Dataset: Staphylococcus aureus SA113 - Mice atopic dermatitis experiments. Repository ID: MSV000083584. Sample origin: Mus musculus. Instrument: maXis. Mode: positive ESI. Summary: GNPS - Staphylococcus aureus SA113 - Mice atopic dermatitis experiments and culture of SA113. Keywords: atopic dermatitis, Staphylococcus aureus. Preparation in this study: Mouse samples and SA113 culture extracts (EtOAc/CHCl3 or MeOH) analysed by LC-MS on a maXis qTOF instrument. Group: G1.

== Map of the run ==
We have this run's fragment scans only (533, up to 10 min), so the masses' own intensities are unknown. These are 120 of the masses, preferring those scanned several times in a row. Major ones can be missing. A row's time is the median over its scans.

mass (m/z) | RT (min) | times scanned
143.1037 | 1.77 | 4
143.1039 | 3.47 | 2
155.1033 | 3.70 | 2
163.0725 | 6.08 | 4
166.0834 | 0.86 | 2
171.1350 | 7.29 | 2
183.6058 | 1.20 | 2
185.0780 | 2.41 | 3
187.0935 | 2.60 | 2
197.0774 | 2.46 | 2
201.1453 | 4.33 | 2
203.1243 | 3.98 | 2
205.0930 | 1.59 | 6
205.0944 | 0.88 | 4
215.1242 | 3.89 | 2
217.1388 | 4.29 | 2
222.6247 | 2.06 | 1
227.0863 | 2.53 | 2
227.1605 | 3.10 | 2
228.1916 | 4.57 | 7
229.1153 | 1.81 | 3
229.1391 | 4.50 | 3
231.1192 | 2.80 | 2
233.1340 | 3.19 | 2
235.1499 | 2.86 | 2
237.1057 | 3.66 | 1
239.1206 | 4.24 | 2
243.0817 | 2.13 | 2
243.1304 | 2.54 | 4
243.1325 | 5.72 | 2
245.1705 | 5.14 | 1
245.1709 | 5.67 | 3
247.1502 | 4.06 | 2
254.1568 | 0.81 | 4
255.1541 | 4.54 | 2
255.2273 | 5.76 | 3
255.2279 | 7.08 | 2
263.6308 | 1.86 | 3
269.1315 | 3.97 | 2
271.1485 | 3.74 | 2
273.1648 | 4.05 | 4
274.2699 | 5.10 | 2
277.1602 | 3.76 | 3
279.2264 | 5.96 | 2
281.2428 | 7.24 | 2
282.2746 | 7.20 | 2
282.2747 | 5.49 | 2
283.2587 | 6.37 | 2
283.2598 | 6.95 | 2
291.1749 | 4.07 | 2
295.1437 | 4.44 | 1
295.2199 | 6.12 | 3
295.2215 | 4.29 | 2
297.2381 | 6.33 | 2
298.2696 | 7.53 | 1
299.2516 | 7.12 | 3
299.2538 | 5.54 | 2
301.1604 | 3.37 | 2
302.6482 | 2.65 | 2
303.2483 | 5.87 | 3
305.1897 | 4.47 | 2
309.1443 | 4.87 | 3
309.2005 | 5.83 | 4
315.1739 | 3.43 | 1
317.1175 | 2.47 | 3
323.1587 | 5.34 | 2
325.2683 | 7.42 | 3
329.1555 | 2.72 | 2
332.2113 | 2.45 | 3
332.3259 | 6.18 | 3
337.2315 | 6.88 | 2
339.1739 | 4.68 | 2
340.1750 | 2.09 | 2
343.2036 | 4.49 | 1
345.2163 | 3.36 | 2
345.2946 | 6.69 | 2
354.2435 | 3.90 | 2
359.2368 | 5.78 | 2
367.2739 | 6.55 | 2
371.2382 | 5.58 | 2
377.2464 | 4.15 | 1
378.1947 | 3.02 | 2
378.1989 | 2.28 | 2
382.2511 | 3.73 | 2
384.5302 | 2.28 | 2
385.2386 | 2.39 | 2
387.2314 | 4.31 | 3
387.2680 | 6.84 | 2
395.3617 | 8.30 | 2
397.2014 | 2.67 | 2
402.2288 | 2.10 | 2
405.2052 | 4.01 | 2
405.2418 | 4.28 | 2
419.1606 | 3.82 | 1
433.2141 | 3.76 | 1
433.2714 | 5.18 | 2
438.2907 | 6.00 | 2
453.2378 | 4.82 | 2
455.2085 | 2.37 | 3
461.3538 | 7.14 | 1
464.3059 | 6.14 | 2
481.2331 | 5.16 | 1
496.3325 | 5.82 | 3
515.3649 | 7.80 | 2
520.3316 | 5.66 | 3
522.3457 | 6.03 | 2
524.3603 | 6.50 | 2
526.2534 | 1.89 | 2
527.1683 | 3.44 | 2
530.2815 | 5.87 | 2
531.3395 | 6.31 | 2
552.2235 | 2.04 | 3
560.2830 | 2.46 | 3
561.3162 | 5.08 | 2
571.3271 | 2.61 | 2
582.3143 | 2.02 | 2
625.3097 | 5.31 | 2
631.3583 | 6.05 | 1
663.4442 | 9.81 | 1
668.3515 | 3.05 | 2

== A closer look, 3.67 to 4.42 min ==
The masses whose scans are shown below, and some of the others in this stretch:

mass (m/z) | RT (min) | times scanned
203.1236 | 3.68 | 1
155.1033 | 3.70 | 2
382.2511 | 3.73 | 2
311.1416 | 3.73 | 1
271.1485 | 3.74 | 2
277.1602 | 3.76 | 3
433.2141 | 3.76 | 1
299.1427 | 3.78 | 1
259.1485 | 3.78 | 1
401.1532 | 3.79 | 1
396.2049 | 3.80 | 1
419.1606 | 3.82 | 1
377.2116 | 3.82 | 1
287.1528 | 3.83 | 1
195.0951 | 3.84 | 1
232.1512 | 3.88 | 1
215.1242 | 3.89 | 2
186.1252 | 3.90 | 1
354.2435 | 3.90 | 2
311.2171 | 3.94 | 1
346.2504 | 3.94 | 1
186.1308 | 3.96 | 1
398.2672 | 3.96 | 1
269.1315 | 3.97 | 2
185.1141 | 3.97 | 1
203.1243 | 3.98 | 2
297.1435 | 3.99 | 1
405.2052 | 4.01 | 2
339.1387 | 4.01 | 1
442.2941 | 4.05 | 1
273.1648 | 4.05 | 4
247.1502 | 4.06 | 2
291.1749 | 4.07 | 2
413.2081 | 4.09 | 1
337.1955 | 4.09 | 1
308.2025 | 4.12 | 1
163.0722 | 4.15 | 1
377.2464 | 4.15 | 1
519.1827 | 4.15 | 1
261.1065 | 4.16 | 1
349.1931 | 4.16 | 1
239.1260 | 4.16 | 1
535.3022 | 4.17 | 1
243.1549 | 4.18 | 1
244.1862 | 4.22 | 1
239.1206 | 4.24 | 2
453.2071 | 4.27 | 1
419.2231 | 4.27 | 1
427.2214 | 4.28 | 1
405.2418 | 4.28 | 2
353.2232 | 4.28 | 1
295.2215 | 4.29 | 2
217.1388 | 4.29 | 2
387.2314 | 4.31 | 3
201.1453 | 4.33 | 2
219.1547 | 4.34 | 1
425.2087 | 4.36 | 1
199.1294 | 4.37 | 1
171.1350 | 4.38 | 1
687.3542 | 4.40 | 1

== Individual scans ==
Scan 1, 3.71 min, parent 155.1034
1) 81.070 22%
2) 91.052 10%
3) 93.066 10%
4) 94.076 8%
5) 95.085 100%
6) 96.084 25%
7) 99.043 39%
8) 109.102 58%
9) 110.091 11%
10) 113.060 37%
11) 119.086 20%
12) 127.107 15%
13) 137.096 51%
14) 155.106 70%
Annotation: Precursor loses C4H8 to 99.043. No formula scored well. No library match.

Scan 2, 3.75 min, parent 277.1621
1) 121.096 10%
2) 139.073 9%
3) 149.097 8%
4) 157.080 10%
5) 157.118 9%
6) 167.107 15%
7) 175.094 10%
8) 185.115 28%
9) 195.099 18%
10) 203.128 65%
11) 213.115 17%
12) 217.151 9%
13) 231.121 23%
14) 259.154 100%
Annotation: Precursor loses H2O to 259.154. Ranked ion formulas (unconfirmed): C13H25O6+, score 0.75; C14H21N4O2+, score 0.16. Top candidate: [M+H]+ of C13H24O6. Assuming C13H25O6+: assigned product ions: 259.154 C13H23O5+, 203.128 C10H19O4+, 167.107 C10H15O2+, 149.097 C10H13O+. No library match.

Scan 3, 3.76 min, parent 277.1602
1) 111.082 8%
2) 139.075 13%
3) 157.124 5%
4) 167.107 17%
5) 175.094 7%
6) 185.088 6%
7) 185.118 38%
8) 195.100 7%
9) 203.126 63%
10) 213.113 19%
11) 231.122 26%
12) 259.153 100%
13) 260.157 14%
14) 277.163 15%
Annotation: Precursor loses H2O to 259.153, C2H6O to 231.122. Ranked ion formulas (unconfirmed): C13H25O6+, score 0.86. Top candidate: [M+H]+ of C13H24O6. Assuming C13H25O6+: fragment formulas: 259.153 C13H23O5+, 231.122 C11H19O5+, 213.113 C11H17O4+, 203.126 C10H19O4+, 195.100 C11H15O3+, 185.118 C10H17O3+, 167.107 C10H15O2+, 157.124 C9H17O2+, 139.075 C8H11O2+. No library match.

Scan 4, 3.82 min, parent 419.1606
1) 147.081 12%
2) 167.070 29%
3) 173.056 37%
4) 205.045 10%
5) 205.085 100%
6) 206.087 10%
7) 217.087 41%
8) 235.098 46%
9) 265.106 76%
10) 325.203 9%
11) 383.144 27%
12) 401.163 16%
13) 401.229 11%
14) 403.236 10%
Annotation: Precursor loses 2 H2O to 383.144. Ranked ion formulas (unconfirmed): C21H27N2O5S+, score 0.18. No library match.

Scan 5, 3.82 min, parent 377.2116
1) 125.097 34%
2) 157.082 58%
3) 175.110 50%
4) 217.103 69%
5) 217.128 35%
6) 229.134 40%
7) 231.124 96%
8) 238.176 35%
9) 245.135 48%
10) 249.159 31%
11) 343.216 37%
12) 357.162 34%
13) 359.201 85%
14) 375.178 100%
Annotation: No formula scored well. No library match.

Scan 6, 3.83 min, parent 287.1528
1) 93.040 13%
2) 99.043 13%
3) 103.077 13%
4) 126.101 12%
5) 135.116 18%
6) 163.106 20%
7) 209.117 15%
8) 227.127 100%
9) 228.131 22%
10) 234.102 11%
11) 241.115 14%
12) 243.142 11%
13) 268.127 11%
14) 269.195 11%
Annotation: Precursor loses C2H6O to 241.115. Small ions: 103.077 C5H11O2+. No formula scored well. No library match.

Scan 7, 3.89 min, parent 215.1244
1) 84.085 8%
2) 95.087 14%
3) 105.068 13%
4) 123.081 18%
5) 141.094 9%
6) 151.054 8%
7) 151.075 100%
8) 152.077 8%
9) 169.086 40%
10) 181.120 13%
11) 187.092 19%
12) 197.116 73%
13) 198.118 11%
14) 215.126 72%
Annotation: Precursor loses H2O to 197.116. Ranked ion formulas (unconfirmed): C11H19O4+, score 0.72. Top candidate: [M+H]+ of C11H18O4. Assuming C11H19O4+: peaks explained: 197.116 C11H17O3+, 169.086 C9H13O3+, 151.075 C9H11O2+, 123.081 C8H11O+, 95.087 C7H11+. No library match.

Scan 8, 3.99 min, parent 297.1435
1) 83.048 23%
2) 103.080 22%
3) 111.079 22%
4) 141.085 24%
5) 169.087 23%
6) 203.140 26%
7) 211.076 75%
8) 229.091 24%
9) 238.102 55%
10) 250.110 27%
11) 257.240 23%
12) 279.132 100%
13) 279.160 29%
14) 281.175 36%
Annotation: No formula scored well. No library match.

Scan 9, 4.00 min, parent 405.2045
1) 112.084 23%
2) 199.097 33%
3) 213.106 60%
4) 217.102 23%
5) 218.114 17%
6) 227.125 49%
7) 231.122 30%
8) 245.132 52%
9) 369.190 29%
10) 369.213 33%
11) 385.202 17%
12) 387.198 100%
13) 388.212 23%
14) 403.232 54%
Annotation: Precursor loses H2O to 387.198, HF to 385.202, 2 H2O to 369.190. No formula scored well. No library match.

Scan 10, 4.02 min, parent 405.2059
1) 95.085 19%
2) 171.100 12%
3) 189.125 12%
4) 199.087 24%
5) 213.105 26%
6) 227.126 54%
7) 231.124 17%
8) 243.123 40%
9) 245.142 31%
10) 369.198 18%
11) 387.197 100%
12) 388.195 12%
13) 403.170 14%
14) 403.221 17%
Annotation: Precursor loses H2O to 387.197. Ranked ion formulas (unconfirmed): C21H27F2N4O2+, score 0.82. Top candidate: [M+H]+ of C21H26F2N4O2. Assuming C21H27F2N4O2+: assigned product ions: 387.197 C21H25F2N4O+, 243.123 C13H15N4O+, 227.126 C13H17F2O+, 213.105 C10H14FN2O2+, 95.085 C7H11+. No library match.

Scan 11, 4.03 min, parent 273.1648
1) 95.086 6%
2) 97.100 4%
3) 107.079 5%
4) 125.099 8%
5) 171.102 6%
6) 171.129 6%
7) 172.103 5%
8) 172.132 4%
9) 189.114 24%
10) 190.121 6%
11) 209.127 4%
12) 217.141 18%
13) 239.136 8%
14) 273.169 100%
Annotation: Small ions: 97.100 C7H13+. No formula scored well. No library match.

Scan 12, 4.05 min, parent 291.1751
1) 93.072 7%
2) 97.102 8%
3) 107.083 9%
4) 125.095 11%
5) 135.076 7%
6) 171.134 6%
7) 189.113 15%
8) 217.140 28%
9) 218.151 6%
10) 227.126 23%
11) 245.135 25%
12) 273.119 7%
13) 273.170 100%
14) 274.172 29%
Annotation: Precursor loses C2H6O to 245.135. Small ions: 97.102 C7H13+. No formula scored well. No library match.

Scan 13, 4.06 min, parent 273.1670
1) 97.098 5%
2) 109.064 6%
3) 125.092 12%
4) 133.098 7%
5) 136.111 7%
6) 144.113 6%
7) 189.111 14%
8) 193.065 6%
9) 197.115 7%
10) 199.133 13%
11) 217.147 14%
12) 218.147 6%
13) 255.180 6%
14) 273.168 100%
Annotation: Best ion formula, uncertain: C14H25O5+.

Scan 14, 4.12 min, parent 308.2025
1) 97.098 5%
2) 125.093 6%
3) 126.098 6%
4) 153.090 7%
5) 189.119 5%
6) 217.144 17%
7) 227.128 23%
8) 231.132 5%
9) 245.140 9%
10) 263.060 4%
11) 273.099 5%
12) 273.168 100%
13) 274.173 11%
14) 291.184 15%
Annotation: Best ion formula, uncertain: C14H30NO6+. Confidence 0.56.
Candidates for C14H26O6 [M+NH4]+, with the chance of each:
- 9-O-(2,3-dihydroxypropyl) 1-O-ethyl nonanedioate, CCOC(=O)CCCCCCCC(=O)OCC(O)CO (in silico), p=13%
- other, p=87%
Fragment ions:
- m/z 153.090 C9H13O2+
- m/z 217.144 C11H21O4+ (loss of C3H9NO2)
- m/z 227.128 C12H19O4+
- m/z 245.140 C12H21O5+
- m/z 273.168 C14H25O5+ (loss of H2O + NH3)

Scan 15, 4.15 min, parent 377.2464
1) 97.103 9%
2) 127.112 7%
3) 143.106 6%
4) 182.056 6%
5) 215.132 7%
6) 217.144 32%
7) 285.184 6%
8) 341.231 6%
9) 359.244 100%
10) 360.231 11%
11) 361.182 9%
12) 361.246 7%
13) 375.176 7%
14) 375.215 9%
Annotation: Small ions: 97.103 C7H13+. No formula scored well. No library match.

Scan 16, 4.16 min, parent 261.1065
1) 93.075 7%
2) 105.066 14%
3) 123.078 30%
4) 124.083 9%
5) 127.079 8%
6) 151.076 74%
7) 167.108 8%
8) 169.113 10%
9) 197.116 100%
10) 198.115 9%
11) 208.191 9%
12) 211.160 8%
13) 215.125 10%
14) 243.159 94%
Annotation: Composition C13H18NaO4+; not identified further. This ion alone may not settle the call.

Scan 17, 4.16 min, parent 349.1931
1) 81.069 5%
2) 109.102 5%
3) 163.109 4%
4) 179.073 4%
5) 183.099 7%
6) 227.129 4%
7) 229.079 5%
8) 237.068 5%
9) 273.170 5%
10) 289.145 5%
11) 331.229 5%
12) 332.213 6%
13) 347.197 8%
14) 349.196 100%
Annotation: Small ions: 109.102 C8H13+. No formula scored well. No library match.

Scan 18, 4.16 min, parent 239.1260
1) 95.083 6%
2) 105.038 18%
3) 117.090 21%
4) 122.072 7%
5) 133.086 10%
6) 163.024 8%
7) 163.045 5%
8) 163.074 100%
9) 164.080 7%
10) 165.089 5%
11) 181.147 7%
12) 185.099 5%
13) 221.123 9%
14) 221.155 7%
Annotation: Composition C13H19O4+; not identified further. This scan alone may not settle the call.

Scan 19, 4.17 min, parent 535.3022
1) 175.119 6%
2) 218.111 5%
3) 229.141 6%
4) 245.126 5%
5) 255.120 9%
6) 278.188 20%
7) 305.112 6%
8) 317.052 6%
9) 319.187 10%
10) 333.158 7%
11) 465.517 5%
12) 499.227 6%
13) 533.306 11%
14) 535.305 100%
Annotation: No formula scored well. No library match.

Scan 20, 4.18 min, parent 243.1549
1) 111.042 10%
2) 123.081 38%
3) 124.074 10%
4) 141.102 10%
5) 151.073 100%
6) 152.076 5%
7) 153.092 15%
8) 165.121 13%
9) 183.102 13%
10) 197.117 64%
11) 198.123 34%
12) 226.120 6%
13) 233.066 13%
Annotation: No formula scored well. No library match.

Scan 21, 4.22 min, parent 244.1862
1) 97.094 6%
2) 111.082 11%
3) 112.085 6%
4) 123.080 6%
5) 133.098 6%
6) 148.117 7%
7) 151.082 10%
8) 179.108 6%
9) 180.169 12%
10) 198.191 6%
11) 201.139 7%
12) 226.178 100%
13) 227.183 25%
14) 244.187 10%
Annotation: Composition C13H26NO3+; not identified further. This scan alone may not settle the call.

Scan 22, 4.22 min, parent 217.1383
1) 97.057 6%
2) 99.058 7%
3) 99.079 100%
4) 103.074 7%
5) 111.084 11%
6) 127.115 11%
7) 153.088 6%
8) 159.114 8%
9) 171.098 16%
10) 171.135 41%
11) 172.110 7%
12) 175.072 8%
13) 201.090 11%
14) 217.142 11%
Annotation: Precursor loses CH2O2 to 171.135, C2H6O to 171.098. No formula scored well. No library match.

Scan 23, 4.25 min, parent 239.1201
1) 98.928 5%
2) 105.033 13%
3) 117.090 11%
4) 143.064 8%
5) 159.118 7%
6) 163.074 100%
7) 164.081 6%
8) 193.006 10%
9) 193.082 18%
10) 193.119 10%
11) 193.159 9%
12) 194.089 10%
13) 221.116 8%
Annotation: Precursor loses C2H6O to 193.082. Small ions: 159.118 C12H15+. No formula scored well. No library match.

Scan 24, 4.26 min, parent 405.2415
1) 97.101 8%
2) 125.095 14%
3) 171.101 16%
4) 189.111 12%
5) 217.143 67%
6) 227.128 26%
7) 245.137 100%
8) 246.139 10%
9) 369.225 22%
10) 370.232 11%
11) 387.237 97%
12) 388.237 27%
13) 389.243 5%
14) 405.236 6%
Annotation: Best ion formula, uncertain: C20H37O8+.
Fragment ions:
- m/z 97.101 C7H13+
- m/z 125.095 C8H13O+
- m/z 171.101 C9H15O3+
- m/z 189.111 C9H17O4+
- m/z 217.143 C11H21O4+
- m/z 227.128 C12H19O4+
- m/z 245.137 C12H21O5+
- m/z 369.225 C20H33O6+ (loss of 2 H2O)
- m/z 387.237 C20H35O7+ (loss of H2O)

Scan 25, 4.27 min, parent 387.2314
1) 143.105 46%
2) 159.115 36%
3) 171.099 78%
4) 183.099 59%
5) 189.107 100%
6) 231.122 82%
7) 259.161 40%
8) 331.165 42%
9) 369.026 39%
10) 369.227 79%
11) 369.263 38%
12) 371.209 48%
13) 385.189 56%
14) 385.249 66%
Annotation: Best ion formula, uncertain: C20H35O7+. This ion alone may not settle the call.

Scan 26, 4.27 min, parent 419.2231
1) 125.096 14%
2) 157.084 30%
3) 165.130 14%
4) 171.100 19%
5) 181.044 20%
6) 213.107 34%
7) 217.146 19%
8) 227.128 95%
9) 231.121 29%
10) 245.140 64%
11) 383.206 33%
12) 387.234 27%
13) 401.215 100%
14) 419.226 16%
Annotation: Best ion formula, uncertain: C20H35O9+.
Fragment ions:
- m/z 125.096 C8H13O+
- m/z 217.146 C11H21O4+
- m/z 227.128 C12H19O4+
- m/z 245.140 C12H21O5+
- m/z 383.206 C20H31O7+ (loss of 2 H2O)
- m/z 401.215 C20H33O8+ (loss of H2O)
- m/z 419.226 C20H35O9+ precursor

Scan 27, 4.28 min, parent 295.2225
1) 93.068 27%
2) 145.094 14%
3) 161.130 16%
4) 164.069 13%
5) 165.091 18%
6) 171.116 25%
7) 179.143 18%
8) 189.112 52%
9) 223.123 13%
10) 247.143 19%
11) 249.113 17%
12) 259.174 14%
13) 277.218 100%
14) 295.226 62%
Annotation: No formula scored well. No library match.

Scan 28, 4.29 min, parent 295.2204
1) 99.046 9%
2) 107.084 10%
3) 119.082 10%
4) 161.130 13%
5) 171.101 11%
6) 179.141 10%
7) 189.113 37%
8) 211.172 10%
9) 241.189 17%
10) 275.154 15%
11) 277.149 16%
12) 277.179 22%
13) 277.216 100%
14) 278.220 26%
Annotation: No formula scored well. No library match.

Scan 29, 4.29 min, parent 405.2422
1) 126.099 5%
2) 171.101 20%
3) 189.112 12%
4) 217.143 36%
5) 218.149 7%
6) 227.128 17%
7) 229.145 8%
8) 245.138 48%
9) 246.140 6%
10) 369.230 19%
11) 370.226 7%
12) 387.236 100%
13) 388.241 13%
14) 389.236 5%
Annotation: Best ion formula, uncertain: C20H37O8+.
Fragment ions:
- m/z 171.101 C9H15O3+
- m/z 189.112 C9H17O4+
- m/z 217.143 C11H21O4+
- m/z 227.128 C12H19O4+
- m/z 229.145 C12H21O4+
- m/z 245.138 C12H21O5+
- m/z 369.230 C20H33O6+ (loss of 2 H2O)
- m/z 387.236 C20H35O7+ (loss of H2O)

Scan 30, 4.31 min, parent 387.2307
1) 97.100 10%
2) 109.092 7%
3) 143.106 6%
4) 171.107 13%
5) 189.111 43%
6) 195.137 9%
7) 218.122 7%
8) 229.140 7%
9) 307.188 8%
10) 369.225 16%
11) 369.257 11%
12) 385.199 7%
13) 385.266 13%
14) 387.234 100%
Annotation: Best ion formula, uncertain: C24H32FO3+.

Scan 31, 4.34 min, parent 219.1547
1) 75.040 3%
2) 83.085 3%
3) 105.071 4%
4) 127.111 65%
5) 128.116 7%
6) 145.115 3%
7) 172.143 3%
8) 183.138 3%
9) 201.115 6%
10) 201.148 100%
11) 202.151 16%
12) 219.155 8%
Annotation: Tentatively the lipid MG 8:0 (C11H22O4, [M+H]+). Confidence 0.59.
Fragment ions:
- m/z 127.111 C8H15O+ (loss of C3H8O3)
- m/z 201.148 C11H21O3+ (loss of H2O)

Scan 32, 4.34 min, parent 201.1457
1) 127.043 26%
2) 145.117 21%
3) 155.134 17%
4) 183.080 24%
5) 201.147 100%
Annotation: Best ion formula, uncertain: C11H21O3+. This ion alone may not settle the call.

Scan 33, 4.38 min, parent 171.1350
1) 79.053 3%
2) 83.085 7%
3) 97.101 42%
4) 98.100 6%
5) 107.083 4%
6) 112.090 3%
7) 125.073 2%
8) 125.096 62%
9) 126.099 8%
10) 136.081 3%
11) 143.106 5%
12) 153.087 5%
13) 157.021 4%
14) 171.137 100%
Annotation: Likely formula C10H18O2 ([M+H]+, ion C10H19O2+). This scan alone may not settle the call. Confidence 0.91.
Fragment ions:
- m/z 79.053 C6H7+
- m/z 83.085 C6H11+ (loss of C4H8O2)
- m/z 97.101 C7H13+ (loss of C3H6O2)
- m/z 125.096 C8H13O+ (loss of C2H6O)
- m/z 143.106 C8H15O2+ (loss of C2H4)
- m/z 171.137 C10H19O2+ precursor

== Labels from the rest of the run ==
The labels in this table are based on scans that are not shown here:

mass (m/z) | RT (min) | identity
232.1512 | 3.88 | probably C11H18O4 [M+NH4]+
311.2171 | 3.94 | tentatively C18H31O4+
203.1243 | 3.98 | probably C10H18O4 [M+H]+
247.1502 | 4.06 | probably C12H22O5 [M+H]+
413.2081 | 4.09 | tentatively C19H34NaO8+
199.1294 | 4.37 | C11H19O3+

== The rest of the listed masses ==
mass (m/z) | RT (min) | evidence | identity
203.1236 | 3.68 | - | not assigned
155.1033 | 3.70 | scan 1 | not assigned
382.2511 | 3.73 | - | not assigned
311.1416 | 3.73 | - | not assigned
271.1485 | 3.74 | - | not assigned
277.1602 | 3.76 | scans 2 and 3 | not assigned
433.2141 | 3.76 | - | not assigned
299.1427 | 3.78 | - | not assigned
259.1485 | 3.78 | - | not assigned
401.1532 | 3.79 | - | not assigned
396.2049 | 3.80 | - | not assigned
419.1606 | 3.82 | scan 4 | not assigned
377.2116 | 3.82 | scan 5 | not assigned
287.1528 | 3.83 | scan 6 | not assigned
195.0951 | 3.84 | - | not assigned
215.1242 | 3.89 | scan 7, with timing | probably [M+H]+ of the molecule that gives 232.1512 (C11H18O4)
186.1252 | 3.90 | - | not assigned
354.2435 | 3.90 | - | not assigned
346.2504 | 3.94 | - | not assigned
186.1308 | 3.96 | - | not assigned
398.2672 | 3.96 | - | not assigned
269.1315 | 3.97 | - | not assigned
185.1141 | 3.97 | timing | probably [M+H-H2O]+ of the molecule that gives 203.1243 (C10H18O4)
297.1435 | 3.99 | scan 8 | not assigned
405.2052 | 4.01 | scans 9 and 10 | not assigned
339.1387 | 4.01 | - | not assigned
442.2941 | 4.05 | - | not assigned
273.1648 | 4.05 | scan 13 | tentatively C14H25O5+
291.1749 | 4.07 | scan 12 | not assigned
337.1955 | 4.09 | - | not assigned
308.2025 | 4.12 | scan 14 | tentatively C14H30NO6+
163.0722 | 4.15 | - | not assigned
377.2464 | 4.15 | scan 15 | not assigned
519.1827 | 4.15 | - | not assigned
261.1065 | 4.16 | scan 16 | probably C13H18NaO4+
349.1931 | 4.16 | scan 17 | not assigned
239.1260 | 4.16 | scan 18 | probably C13H19O4+
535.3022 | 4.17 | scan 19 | not assigned
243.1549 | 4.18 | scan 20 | not assigned
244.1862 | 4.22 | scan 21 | probably C13H26NO3+
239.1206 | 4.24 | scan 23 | not assigned
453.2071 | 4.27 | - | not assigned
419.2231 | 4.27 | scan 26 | tentatively C20H35O9+
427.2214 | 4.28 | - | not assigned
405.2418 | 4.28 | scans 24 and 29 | tentatively C20H37O8+
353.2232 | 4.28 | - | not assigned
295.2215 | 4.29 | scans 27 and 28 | not assigned
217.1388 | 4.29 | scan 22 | not assigned
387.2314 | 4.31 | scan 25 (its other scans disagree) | tentatively C20H35O7+
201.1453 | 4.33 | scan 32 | tentatively C11H21O3+
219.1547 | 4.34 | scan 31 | tentatively MG 8:0, C11H22O4 [M+H]+
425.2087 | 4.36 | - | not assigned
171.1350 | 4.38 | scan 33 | probably C10H18O2 [M+H]+
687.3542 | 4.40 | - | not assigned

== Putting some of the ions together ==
- At 3.88 min, 2 masses probably come from one molecule, C11H18O4: 232.1512 [M+NH4]+ and 215.1242 [M+H]+.
- At 3.98 min, 2 masses probably come from one molecule, C10H18O4: 203.1243 [M+H]+ and 185.1141 [M+H-H2O]+.